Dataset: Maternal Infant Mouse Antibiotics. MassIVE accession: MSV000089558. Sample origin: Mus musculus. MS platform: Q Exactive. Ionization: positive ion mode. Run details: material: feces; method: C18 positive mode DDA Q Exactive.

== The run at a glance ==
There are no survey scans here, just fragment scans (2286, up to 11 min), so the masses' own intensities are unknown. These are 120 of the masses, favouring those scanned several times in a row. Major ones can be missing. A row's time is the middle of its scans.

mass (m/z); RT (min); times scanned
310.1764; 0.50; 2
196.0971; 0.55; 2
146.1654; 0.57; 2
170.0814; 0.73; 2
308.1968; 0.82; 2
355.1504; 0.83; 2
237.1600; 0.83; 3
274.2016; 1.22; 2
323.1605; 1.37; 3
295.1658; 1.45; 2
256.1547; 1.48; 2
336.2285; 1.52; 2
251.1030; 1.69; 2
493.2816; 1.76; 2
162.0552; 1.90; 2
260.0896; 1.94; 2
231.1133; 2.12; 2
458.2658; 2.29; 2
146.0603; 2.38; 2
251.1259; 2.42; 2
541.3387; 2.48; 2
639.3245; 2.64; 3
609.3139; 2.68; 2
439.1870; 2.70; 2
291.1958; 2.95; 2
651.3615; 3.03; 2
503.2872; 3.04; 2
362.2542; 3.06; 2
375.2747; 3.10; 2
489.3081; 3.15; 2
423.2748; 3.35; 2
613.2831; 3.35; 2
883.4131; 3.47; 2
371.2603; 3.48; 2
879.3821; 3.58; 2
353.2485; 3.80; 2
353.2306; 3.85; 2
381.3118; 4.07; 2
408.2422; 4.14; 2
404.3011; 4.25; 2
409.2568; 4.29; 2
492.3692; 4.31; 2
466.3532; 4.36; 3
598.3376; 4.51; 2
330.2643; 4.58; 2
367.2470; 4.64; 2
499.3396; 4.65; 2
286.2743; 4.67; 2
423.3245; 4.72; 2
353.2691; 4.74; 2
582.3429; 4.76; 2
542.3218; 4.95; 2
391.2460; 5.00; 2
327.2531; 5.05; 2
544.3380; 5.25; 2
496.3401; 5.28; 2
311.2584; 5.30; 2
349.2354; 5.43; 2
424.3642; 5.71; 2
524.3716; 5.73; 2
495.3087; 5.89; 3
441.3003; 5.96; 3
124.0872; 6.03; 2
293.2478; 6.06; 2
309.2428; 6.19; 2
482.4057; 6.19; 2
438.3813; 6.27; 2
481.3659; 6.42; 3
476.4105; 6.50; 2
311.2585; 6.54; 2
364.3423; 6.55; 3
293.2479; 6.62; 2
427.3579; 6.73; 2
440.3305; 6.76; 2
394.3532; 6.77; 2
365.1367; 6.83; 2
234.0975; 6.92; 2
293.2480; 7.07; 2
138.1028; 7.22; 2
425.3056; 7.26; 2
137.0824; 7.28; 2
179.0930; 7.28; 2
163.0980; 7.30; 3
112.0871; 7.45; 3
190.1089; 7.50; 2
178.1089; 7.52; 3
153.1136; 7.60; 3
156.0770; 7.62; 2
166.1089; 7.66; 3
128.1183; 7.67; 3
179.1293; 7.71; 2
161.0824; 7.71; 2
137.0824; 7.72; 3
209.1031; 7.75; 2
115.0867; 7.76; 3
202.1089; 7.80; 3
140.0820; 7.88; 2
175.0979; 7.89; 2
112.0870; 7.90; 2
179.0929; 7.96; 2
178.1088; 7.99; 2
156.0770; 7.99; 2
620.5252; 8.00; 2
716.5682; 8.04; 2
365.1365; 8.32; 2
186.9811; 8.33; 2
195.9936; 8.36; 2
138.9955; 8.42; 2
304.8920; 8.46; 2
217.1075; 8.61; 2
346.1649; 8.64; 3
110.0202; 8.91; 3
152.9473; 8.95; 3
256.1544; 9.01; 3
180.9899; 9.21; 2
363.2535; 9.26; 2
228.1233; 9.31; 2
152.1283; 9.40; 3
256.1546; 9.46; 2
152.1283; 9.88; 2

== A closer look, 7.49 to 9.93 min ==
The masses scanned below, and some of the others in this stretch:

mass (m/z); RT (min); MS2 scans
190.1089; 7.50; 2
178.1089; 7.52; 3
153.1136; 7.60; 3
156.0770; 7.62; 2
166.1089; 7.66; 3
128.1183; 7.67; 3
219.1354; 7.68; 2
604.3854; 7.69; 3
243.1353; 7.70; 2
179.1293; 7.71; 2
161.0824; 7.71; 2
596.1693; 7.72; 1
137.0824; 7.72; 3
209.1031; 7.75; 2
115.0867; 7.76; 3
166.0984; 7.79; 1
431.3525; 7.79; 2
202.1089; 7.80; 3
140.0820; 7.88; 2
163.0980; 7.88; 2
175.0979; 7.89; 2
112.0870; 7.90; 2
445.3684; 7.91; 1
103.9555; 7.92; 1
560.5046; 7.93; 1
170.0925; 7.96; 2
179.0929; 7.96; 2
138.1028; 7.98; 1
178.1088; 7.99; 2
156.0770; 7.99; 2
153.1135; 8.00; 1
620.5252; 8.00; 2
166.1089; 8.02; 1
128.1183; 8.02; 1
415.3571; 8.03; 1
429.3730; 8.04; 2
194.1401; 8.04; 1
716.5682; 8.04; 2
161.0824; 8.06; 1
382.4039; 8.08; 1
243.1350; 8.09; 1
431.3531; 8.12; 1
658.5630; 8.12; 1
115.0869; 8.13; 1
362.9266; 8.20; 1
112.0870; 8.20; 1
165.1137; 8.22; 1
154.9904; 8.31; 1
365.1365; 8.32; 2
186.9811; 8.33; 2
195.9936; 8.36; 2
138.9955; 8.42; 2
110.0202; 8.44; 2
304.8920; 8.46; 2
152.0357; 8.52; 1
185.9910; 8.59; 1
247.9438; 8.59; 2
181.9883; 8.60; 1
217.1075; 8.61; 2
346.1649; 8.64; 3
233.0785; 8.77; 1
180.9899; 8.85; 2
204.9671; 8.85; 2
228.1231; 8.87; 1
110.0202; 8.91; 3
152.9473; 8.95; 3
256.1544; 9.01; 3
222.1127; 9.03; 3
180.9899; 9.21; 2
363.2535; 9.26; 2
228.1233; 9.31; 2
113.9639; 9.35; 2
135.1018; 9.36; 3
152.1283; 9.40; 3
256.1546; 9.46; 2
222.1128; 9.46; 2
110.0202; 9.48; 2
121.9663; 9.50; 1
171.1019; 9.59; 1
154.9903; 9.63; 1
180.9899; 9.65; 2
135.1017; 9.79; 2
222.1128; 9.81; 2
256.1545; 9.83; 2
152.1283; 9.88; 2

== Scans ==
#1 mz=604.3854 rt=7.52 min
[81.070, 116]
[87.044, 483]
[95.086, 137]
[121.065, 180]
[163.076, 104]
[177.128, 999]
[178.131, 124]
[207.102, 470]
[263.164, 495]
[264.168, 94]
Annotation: Likely Cc1cc(CCC(=O)OCCOCCOCCOC(=O)CCc2cc(C)c(O)c(C(C)(C)C)c2)cc(C(C)(C)C)c1O (C34H50O8, [M+NH4]+).
Peak assignments:
- 81.070 = C6H9+
- 87.044 = C4H7O2+
- 95.086 = C7H11+
- 121.065 = C8H9O+
- 163.076 = C10H11O2+
- 177.128 = C12H17O+ from *Cc1cc(C)c(O)c(C(C)(C)C)c1
- 207.102 = C12H15O3+
- 263.164 = C16H23O3+ from *CCOC(=O)CCc1cc(C)c(O)c(C(C)(C)C)c1
Structure candidates for C34H50O8 [M+NH4]+, most likely first:
- Cc1cc(CCC(=O)OCCOCCOCCOC(=O)CCc2cc(C)c(O)c(C(C)(C)C)c2)cc(C(C)(C)C)c1O 82%
- something else 18%

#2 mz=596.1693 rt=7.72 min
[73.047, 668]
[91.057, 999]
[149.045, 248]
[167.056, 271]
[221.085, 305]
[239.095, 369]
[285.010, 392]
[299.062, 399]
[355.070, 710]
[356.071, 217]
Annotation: Likely siloxane background ion.

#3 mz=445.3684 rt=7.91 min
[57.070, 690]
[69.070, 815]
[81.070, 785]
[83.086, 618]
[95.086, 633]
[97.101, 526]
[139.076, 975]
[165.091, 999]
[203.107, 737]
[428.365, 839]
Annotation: The ion is C29H49O3+.
Peak assignments:
- 57.070 = C4H9+
- 69.070 = C5H9+
- 81.070 = C6H9+
- 83.086 = C6H11+
- 95.086 = C7H11+
- 97.101 = C7H13+
- 139.076 = C8H11O2+
- 165.091 = C10H13O2+
- 203.107 = C13H15O2+
- 428.365 = C29H48O2+•

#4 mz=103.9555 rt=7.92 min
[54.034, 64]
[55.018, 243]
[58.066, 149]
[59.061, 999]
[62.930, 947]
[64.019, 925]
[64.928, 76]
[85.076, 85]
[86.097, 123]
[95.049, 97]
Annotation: No formula scored well. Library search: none.

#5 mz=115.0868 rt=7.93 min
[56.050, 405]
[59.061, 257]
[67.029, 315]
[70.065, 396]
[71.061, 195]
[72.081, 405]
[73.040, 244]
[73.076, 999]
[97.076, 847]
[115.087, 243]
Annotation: Ion C5H11N2O+, likely [M+H]+ of C5H10N2O; structure open.
Peak assignments:
- 56.050 = C3H6N+ loss of C2H5NO
- 59.061 = C2H7N2+ loss of C3H4O
- 67.029 = C3H3N2+
- 70.065 = C4H8N+ loss of CH3NO
- 71.061 = C3H7N2+ loss of C2H4O
- 72.081 = C4H10N+ loss of HNCO
- 73.040 = C2H5N2O+ loss of C3H6
- 73.076 = C3H9N2+ loss of C2H2O
- 97.076 = C5H9N2+ loss of H2O
- 115.087 = C5H11N2O+ precursor

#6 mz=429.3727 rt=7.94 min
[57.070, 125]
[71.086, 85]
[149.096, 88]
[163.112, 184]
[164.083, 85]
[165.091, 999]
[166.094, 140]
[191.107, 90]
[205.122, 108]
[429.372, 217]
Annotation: The ion is C29H49O2+.
Peak assignments:
- 57.070 = C4H9+
- 71.086 = C5H11+
- 149.096 = C10H13O+
- 163.112 = C11H15O+
- 165.091 = C10H13O2+
- 191.107 = C12H15O2+
- 205.122 = C13H17O2+
- 429.372 = C29H49O2+ precursor

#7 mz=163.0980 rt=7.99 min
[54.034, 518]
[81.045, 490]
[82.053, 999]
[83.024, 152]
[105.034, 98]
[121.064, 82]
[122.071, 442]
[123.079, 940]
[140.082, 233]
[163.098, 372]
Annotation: The ion is C8H11N4+.
Peak assignments:
- 54.034 = C3H4N+
- 81.045 = C4H5N2+ loss of C4H6N2
- 122.071 = C6H8N3+ loss of C2H3N
- 123.079 = C6H9N3+•
- 163.098 = C8H11N4+ precursor

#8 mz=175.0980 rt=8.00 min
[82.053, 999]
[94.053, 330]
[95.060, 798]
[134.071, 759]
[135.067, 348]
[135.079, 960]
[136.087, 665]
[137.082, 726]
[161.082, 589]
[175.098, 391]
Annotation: The ion is C9H11N4+.
Peak assignments:
- 94.053 = C5H6N2+•
- 95.060 = C5H7N2+ loss of C4H4N2
- 134.071 = C7H8N3+ loss of C2H3N
- 135.067 = C6H7N4+ loss of C3H4
- 135.079 = C7H9N3+•
- 136.087 = C7H10N3+ loss of C2HN
- 137.082 = C6H9N4+ loss of C3H2
- 161.082 = C8H9N4+ loss of CH2
- 175.098 = C9H11N4+ precursor

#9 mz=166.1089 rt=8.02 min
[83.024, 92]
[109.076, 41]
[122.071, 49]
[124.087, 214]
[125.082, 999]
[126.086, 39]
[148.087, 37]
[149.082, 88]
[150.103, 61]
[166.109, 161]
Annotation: The ion is C7H12N5+.
Peak assignments:
- 109.076 = C6H9N2+ loss of CH3N3
- 122.071 = C6H8N3+ loss of CH4N2
- 124.087 = C6H10N3+ loss of CH2N2
- 125.082 = C5H9N4+ loss of C2H3N
- 149.082 = C7H9N4+ loss of NH3
- 166.109 = C7H12N5+ precursor

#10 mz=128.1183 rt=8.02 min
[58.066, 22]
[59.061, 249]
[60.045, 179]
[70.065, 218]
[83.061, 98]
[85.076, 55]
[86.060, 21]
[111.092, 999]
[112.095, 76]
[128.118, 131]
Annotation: The ion is C6H14N3+.
Peak assignments:
- 59.061 = C2H7N2+ loss of C4H7N
- 70.065 = C4H8N+ loss of C2H6N2
- 83.061 = C4H7N2+ loss of C2H7N
- 85.076 = C4H9N2+ loss of C2H5N
- 111.092 = C6H11N2+ loss of NH3
- 128.118 = C6H14N3+ precursor
Structure candidates for C6H13N3 [M+H]+, most likely first:
- 2-(2-methyl-4,5-dihydroimidazol-1-yl)ethanamine, CC1=NCCN1CCN 10%
- something else 90%

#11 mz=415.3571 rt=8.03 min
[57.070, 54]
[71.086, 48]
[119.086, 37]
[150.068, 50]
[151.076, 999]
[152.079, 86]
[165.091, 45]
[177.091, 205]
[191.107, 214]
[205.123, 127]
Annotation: Best ion formula, uncertain: C28H47O2+.
Peak assignments:
- 57.070 = C4H9+
- 71.086 = C5H11+
- 151.076 = C9H11O2+
- 165.091 = C10H13O2+
- 177.091 = C11H13O2+
- 191.107 = C12H15O2+
- 205.123 = C13H17O2+
Structure candidates for C28H46O2 [M+H]+, most likely first:
- CC(C)=CCCC(C)CCCC(C)CCCC1(C)CCc2cc(O)c(C)c(C)c2O1 28%
- CC(C)=CCCC(C)CCCC(C)CCCC1(C)CCc2c(C)c(O)cc(C)c2O1 13%
- something else 59%

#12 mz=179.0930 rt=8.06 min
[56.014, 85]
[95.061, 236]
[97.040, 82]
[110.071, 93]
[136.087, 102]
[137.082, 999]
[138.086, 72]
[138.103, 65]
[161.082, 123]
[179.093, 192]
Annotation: The ion is C8H11N4O+.
Peak assignments:
- 56.014 = C2H2NO+
- 95.061 = C5H7N2+ loss of C3H4N2O
- 97.040 = C4H5N2O+ loss of C4H6N2
- 110.071 = C5H8N3+ loss of C3H3NO
- 136.087 = C7H10N3+ loss of HNCO
- 137.082 = C6H9N4+ loss of C2H2O
- 161.082 = C8H9N4+ loss of H2O
- 179.093 = C8H11N4O+ precursor

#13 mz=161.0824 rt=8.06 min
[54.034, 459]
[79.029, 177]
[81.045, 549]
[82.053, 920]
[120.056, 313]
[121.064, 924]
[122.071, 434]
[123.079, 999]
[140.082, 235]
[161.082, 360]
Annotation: The ion is C8H9N4+.
Peak assignments:
- 54.034 = C3H4N+
- 79.029 = C4H3N2+ loss of C4H6N2
- 81.045 = C4H5N2+ loss of C4H4N2
- 120.056 = C6H6N3+ loss of C2H3N
- 121.064 = C6H7N3+•
- 122.071 = C6H8N3+ loss of C2HN
- 161.082 = C8H9N4+ precursor

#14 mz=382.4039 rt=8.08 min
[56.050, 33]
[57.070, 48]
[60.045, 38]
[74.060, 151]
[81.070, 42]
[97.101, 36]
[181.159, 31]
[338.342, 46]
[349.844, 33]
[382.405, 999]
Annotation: Best ion formula, uncertain: C25H52NO+. This scan alone may not settle the call.
Peak assignments:
- 56.050 = C3H6N+
- 57.070 = C4H9+
- 60.045 = C2H6NO+
- 74.060 = C3H8NO+
- 81.070 = C6H9+
- 97.101 = C7H13+
- 181.159 = C12H21O+
- 338.342 = C22H44NO+ loss of C3H8
- 382.405 = C25H52NO+ precursor
Structure candidates for C25H51NO [M+H]+, most likely first:
- N-docosyl-N-methylacetamide, CCCCCCCCCCCCCCCCCCCCCCN(C)C(C)=O 11%
- something else 89%

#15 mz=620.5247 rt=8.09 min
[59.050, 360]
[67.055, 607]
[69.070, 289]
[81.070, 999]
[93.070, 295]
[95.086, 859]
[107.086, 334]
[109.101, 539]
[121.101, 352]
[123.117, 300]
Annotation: Best ion formula, uncertain: C38H70NO5+.
Peak assignments:
- 59.050 = C3H7O+
- 67.055 = C5H7+
- 69.070 = C5H9+
- 81.070 = C6H9+
- 93.070 = C7H9+
- 95.086 = C7H11+
- 107.086 = C8H11+
- 109.101 = C8H13+
- 123.117 = C9H15+

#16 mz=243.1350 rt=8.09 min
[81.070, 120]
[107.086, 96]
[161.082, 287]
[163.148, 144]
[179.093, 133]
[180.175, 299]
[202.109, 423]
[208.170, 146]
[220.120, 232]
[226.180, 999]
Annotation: Best ion formula, uncertain: C12H15N6+. Another ion of the same compound would help confirm this. Much of the strong signal is not assigned to this ion.

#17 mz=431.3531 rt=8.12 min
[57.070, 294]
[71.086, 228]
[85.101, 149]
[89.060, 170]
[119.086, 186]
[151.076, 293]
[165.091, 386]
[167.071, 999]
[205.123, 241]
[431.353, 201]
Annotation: The ion is C28H47O3+.
Peak assignments:
- 57.070 = C4H9+
- 71.086 = C5H11+
- 85.101 = C6H13+
- 119.086 = C9H11+
- 151.076 = C9H11O2+
- 165.091 = C10H13O2+
- 167.071 = C9H11O3+
- 205.123 = C13H17O2+
- 431.353 = C28H47O3+ precursor
Structure candidates for C28H46O3 [M+H]+, most likely first:
- CC(=CCC1=C(O)C(C)=C(C)C(=O)C1=O)CCCC(C)CCCC(C)CCCC(C)C 12%
- CC1=C(C)C2=C(CCC(C)(CCCC(C)CCCC(C)CCCC(C)C)O2)C(=O)C1=O 3%
- Cc1c(O)cc2c(c1C)OC(C)(CCCC(C)CCCC(C)CCCC(C)C)CC2=O 3%
- something else 82%

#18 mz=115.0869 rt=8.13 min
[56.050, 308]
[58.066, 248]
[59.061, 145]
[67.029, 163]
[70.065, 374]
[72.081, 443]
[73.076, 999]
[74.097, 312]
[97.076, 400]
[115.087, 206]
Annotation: Ion C5H11N2O+, likely [M+H]+ of C5H10N2O; structure open.
Peak assignments:
- 56.050 = C3H6N+ loss of C2H5NO
- 58.066 = C3H8N+ loss of C2H3NO
- 59.061 = C2H7N2+ loss of C3H4O
- 67.029 = C3H3N2+
- 70.065 = C4H8N+ loss of CH3NO
- 72.081 = C4H10N+ loss of HNCO
- 73.076 = C3H9N2+ loss of C2H2O
- 97.076 = C5H9N2+ loss of H2O
- 115.087 = C5H11N2O+ precursor

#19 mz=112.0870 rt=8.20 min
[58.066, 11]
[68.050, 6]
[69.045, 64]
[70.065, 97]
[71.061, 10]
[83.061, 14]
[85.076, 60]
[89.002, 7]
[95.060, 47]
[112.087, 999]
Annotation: The ion is C5H10N3+.
Peak assignments:
- 58.066 = C3H8N+ loss of C2H2N2
- 68.050 = C4H6N+ loss of CH4N2
- 69.045 = C3H5N2+ loss of C2H5N
- 70.065 = C4H8N+ loss of CH2N2
- 71.061 = C3H7N2+ loss of C2H3N
- 83.061 = C4H7N2+ loss of CH3N
- 85.076 = C4H9N2+ loss of HCN
- 95.060 = C5H7N2+ loss of NH3
- 112.087 = C5H10N3+ precursor

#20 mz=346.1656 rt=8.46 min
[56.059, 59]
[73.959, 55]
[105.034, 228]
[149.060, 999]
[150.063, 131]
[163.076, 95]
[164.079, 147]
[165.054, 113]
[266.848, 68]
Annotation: Ion C19H24NO5+, likely [M+NH4]+ of C19H20O5; structure open.
Peak assignments:
- 105.034 = C7H5O+
- 149.060 = C9H9O2+
- 163.076 = C10H11O2+
- 165.054 = C9H9O3+
Structure candidates for C19H20O5 [M+NH4]+, most likely first:
- 3-(2-benzoyloxyethoxy)propyl benzoate, O=C(OCCCOCCOC(=O)c1ccccc1)c1ccccc1 29%
- 2-(2-benzoyloxypropoxy)ethyl benzoate, CC(COCCOC(=O)c1ccccc1)OC(=O)c1ccccc1 20%
- 2-(1-benzoyloxypropan-2-yloxy)ethyl benzoate, CC(COC(=O)c1ccccc1)OCCOC(=O)c1ccccc1 6%
- something else 45%

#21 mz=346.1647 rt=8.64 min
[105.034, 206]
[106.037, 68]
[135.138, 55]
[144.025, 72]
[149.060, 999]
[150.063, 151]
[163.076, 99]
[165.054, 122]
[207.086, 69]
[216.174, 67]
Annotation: Ion C19H24NO5+, likely [M+NH4]+ of C19H20O5; structure open.
Peak assignments:
- 105.034 = C7H5O+
- 149.060 = C9H9O2+
- 163.076 = C10H11O2+
- 165.054 = C9H9O3+
- 216.174 = C15H22N+
Structure candidates for C19H20O5 [M+NH4]+, most likely first:
- 3-(2-benzoyloxyethoxy)propyl benzoate, O=C(OCCCOCCOC(=O)c1ccccc1)c1ccccc1 12%
- 2-(2-benzoyloxypropoxy)ethyl benzoate, CC(COCCOC(=O)c1ccccc1)OC(=O)c1ccccc1 6%
- something else 82%

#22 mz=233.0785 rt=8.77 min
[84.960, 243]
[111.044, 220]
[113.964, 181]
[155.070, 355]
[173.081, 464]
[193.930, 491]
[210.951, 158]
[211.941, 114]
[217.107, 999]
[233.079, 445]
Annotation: Small ions: 155.070 C8H11O3+, 111.044 C6H7O2+. No formula scored well. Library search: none.

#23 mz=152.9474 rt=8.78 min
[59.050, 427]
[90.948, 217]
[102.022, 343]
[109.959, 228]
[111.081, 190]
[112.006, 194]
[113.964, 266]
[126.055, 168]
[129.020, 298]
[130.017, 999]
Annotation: No formula scored well. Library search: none.

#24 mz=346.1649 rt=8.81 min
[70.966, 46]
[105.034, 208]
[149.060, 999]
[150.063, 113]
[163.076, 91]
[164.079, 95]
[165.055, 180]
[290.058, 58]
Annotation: Ion C19H24NO5+, likely [M+NH4]+ of C19H20O5; structure open.
Peak assignments:
- 105.034 = C7H5O+
- 149.060 = C9H9O2+
- 163.076 = C10H11O2+
- 165.055 = C9H9O3+
Structure candidates for C19H20O5 [M+NH4]+, most likely first:
- 3-(2-benzoyloxyethoxy)propyl benzoate, O=C(OCCCOCCOC(=O)c1ccccc1)c1ccccc1 29%
- 2-(2-benzoyloxypropoxy)ethyl benzoate, CC(COCCOC(=O)c1ccccc1)OC(=O)c1ccccc1 20%
- 2-(1-benzoyloxypropan-2-yloxy)ethyl benzoate, CC(COC(=O)c1ccccc1)OCCOC(=O)c1ccccc1 6%
- something else 45%

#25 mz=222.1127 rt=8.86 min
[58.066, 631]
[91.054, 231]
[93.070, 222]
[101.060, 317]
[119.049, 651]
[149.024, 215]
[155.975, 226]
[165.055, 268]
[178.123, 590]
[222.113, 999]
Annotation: The ion is C12H16NO3+.
Peak assignments:
- 58.066 = C3H8N+
- 91.054 = C7H7+
- 93.070 = C7H9+
- 101.060 = C5H9O2+
- 119.049 = C8H7O+
- 149.024 = C8H5O3+ loss of C4H11N
- 165.055 = C9H9O3+ loss of C3H7N
- 178.123 = C11H16NO+ loss of CO2
- 222.113 = C12H16NO3+ precursor

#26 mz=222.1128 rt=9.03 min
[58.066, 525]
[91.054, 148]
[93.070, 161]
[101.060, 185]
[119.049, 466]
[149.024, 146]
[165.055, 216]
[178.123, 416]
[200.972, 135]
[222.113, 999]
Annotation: The ion is C12H16NO3+.
Peak assignments:
- 58.066 = C3H8N+
- 91.054 = C7H7+
- 93.070 = C7H9+
- 101.060 = C5H9O2+
- 119.049 = C8H7O+
- 149.024 = C8H5O3+ loss of C4H11N
- 165.055 = C9H9O3+ loss of C3H7N
- 178.123 = C11H16NO+ loss of CO2
- 222.113 = C12H16NO3+ precursor

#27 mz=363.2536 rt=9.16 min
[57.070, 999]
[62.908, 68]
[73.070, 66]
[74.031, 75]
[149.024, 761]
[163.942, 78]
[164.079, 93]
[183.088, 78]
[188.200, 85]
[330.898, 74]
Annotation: The ion is C22H35O4+.
Peak assignments:
- 57.070 = C4H9+
- 149.024 = C8H5O3+
Structure candidates for C22H34O4 [M+H]+, most likely first:
- Diisoheptyl phthalate, CC(C)CCCCOC(=O)c1ccccc1C(=O)OCCCCC(C)C 27%
- Diheptyl phthalate, CCCCCCCOC(=O)c1ccccc1C(=O)OCCCCCCC 16%
- something else 57%

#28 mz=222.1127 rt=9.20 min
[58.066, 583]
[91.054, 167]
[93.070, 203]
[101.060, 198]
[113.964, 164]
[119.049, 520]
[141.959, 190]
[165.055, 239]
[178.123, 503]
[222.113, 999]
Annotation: The ion is C12H16NO3+.
Peak assignments:
- 58.066 = C3H8N+
- 91.054 = C7H7+
- 93.070 = C7H9+
- 101.060 = C5H9O2+
- 119.049 = C8H7O+
- 165.055 = C9H9O3+ loss of C3H7N
- 178.123 = C11H16NO+ loss of CO2
- 222.113 = C12H16NO3+ precursor

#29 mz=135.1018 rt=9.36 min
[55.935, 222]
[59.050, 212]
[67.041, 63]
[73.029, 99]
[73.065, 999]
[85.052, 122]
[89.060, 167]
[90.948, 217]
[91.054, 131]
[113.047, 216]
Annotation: Ion C6H15O3+, likely [M+H]+ of C6H14O3; structure open. Class: Organooxygen compounds.
Peak assignments:
- 59.050 = C3H7O+ loss of C3H8O2
- 73.029 = C3H5O2+
- 73.065 = C4H9O+ loss of C2H6O2
- 89.060 = C4H9O2+ loss of C2H6O

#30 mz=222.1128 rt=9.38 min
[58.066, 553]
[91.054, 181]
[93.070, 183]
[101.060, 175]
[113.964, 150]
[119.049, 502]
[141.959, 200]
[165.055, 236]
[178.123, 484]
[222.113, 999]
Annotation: The ion is C12H16NO3+.
Peak assignments:
- 58.066 = C3H8N+
- 91.054 = C7H7+
- 93.070 = C7H9+
- 101.060 = C5H9O2+
- 119.049 = C8H7O+
- 165.055 = C9H9O3+ loss of C3H7N
- 178.123 = C11H16NO+ loss of CO2
- 222.113 = C12H16NO3+ precursor

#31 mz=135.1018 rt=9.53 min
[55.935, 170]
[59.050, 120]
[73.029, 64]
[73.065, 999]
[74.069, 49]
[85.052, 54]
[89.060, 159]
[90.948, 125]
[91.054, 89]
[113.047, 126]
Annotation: Ion C6H15O3+, likely [M+H]+ of C6H14O3; structure open.
Peak assignments:
- 59.050 = C3H7O+ loss of C3H8O2
- 73.029 = C3H5O2+
- 73.065 = C4H9O+ loss of C2H6O2
- 89.060 = C4H9O2+ loss of C2H6O

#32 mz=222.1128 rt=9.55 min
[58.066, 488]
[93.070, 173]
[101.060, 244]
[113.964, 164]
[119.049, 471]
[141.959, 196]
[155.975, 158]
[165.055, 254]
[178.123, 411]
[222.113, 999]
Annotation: The ion is C12H16NO3+.
Peak assignments:
- 58.066 = C3H8N+
- 93.070 = C7H9+
- 101.060 = C5H9O2+
- 119.049 = C8H7O+
- 165.055 = C9H9O3+ loss of C3H7N
- 178.123 = C11H16NO+ loss of CO2
- 222.113 = C12H16NO3+ precursor

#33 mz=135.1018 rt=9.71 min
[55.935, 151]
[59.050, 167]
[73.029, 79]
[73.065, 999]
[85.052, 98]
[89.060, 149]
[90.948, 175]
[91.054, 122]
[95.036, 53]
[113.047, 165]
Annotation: Ion C6H15O3+, likely [M+H]+ of C6H14O3; structure open.
Peak assignments:
- 59.050 = C3H7O+ loss of C3H8O2
- 73.029 = C3H5O2+
- 73.065 = C4H9O+ loss of C2H6O2
- 89.060 = C4H9O2+ loss of C2H6O

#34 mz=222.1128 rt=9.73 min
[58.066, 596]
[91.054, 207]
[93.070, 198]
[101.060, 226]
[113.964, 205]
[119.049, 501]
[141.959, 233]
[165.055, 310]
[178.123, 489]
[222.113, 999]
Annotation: The ion is C12H16NO3+.
Peak assignments:
- 58.066 = C3H8N+
- 91.054 = C7H7+
- 93.070 = C7H9+
- 101.060 = C5H9O2+
- 119.049 = C8H7O+
- 165.055 = C9H9O3+ loss of C3H7N
- 178.123 = C11H16NO+ loss of CO2
- 222.113 = C12H16NO3+ precursor

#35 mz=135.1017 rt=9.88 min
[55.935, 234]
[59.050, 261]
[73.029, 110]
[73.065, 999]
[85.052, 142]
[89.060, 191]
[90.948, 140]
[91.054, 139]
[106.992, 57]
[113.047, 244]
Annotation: Ion C6H15O3+, likely [M+H]+ of C6H14O3; structure open. Class: Organooxygen compounds.
Peak assignments:
- 59.050 = C3H7O+ loss of C3H8O2
- 73.029 = C3H5O2+
- 73.065 = C4H9O+ loss of C2H6O2
- 89.060 = C4H9O2+ loss of C2H6O

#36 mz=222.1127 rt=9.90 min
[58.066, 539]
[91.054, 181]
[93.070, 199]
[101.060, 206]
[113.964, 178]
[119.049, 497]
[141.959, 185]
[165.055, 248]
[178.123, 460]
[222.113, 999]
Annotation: The ion is C12H16NO3+.
Peak assignments:
- 58.066 = C3H8N+
- 91.054 = C7H7+
- 93.070 = C7H9+
- 101.060 = C5H9O2+
- 119.049 = C8H7O+
- 165.055 = C9H9O3+ loss of C3H7N
- 178.123 = C11H16NO+ loss of CO2
- 222.113 = C12H16NO3+ precursor

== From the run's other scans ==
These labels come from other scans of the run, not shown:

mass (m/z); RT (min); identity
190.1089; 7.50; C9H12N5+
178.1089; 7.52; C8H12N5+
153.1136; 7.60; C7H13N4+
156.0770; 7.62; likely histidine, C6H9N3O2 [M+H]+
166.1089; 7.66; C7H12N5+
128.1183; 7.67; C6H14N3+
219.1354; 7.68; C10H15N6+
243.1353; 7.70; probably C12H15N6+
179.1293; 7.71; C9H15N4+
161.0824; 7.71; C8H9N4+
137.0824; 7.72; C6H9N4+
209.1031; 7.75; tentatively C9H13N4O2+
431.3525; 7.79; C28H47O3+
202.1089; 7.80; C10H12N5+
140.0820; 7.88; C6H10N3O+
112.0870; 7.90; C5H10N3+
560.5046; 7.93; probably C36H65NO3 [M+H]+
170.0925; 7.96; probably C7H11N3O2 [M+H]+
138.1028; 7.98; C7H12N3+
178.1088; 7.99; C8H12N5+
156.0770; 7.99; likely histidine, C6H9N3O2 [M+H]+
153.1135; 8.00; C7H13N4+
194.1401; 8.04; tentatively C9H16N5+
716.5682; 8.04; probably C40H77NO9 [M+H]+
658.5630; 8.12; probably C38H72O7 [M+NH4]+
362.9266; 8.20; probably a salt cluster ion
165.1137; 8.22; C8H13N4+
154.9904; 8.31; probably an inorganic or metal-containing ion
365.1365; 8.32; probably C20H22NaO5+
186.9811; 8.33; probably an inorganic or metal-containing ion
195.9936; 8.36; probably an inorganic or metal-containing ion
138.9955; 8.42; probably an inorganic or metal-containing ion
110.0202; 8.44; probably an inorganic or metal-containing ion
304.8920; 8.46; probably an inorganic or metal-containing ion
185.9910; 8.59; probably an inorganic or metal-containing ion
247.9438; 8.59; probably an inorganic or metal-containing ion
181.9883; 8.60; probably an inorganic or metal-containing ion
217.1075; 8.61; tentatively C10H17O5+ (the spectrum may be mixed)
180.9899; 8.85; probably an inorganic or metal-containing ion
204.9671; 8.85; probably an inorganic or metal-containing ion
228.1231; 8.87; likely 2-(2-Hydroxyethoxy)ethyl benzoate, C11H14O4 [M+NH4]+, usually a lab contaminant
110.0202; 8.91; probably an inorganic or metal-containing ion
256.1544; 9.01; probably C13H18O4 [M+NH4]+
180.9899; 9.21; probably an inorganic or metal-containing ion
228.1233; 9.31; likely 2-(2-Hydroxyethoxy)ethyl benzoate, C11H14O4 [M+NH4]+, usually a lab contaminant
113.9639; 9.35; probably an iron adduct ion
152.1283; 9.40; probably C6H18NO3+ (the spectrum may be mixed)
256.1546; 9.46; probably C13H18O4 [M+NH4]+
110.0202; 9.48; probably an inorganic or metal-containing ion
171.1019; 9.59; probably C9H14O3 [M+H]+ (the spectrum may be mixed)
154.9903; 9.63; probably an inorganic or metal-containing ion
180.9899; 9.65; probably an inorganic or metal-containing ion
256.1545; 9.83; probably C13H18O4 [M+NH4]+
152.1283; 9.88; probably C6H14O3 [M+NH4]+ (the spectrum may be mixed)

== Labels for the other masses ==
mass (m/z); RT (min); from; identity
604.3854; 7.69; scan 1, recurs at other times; likely Cc1cc(CCC(=O)OCCOCCOCCOC(=O)CCc2cc(C)c(O)c(C(C)(C)C)c2)cc(C(C)(C)C)c1O, C34H50O8 [M+NH4]+, usually a lab contaminant (perhaps background, or a peak's tail)
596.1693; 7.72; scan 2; probably a siloxane background ion
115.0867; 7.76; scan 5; probably C5H10N2O [M+H]+
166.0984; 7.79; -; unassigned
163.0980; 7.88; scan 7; C8H11N4+
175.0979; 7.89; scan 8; C9H11N4+
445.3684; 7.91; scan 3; C29H49O3+
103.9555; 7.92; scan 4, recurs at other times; unassigned (perhaps background, or a peak's tail)
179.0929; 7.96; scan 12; C8H11N4O+
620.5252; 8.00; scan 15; tentatively C38H70NO5+
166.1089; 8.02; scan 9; C7H12N5+
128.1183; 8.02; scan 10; C6H14N3+
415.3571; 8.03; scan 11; tentatively C28H47O2+
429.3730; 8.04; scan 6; C29H49O2+
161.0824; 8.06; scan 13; C8H9N4+
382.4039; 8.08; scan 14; tentatively C25H52NO+
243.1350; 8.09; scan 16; tentatively C12H15N6+ (the spectrum may be mixed)
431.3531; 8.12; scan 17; C28H47O3+
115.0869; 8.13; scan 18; probably C5H10N2O [M+H]+
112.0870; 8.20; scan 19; C5H10N3+
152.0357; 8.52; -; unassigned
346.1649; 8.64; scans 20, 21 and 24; probably C19H20O5 [M+NH4]+
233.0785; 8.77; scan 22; unassigned
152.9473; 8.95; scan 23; unassigned
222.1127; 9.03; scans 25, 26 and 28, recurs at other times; C12H16NO3+ (perhaps background, or a peak's tail)
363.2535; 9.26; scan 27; C22H35O4+
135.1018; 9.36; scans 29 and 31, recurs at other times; probably C6H14O3 [M+H]+ (perhaps background, or a peak's tail)
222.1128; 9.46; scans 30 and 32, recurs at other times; C12H16NO3+ (perhaps background, or a peak's tail)
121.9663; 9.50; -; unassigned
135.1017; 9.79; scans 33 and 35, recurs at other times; probably C6H14O3 [M+H]+ (perhaps background, or a peak's tail)
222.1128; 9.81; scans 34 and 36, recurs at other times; C12H16NO3+ (perhaps background, or a peak's tail)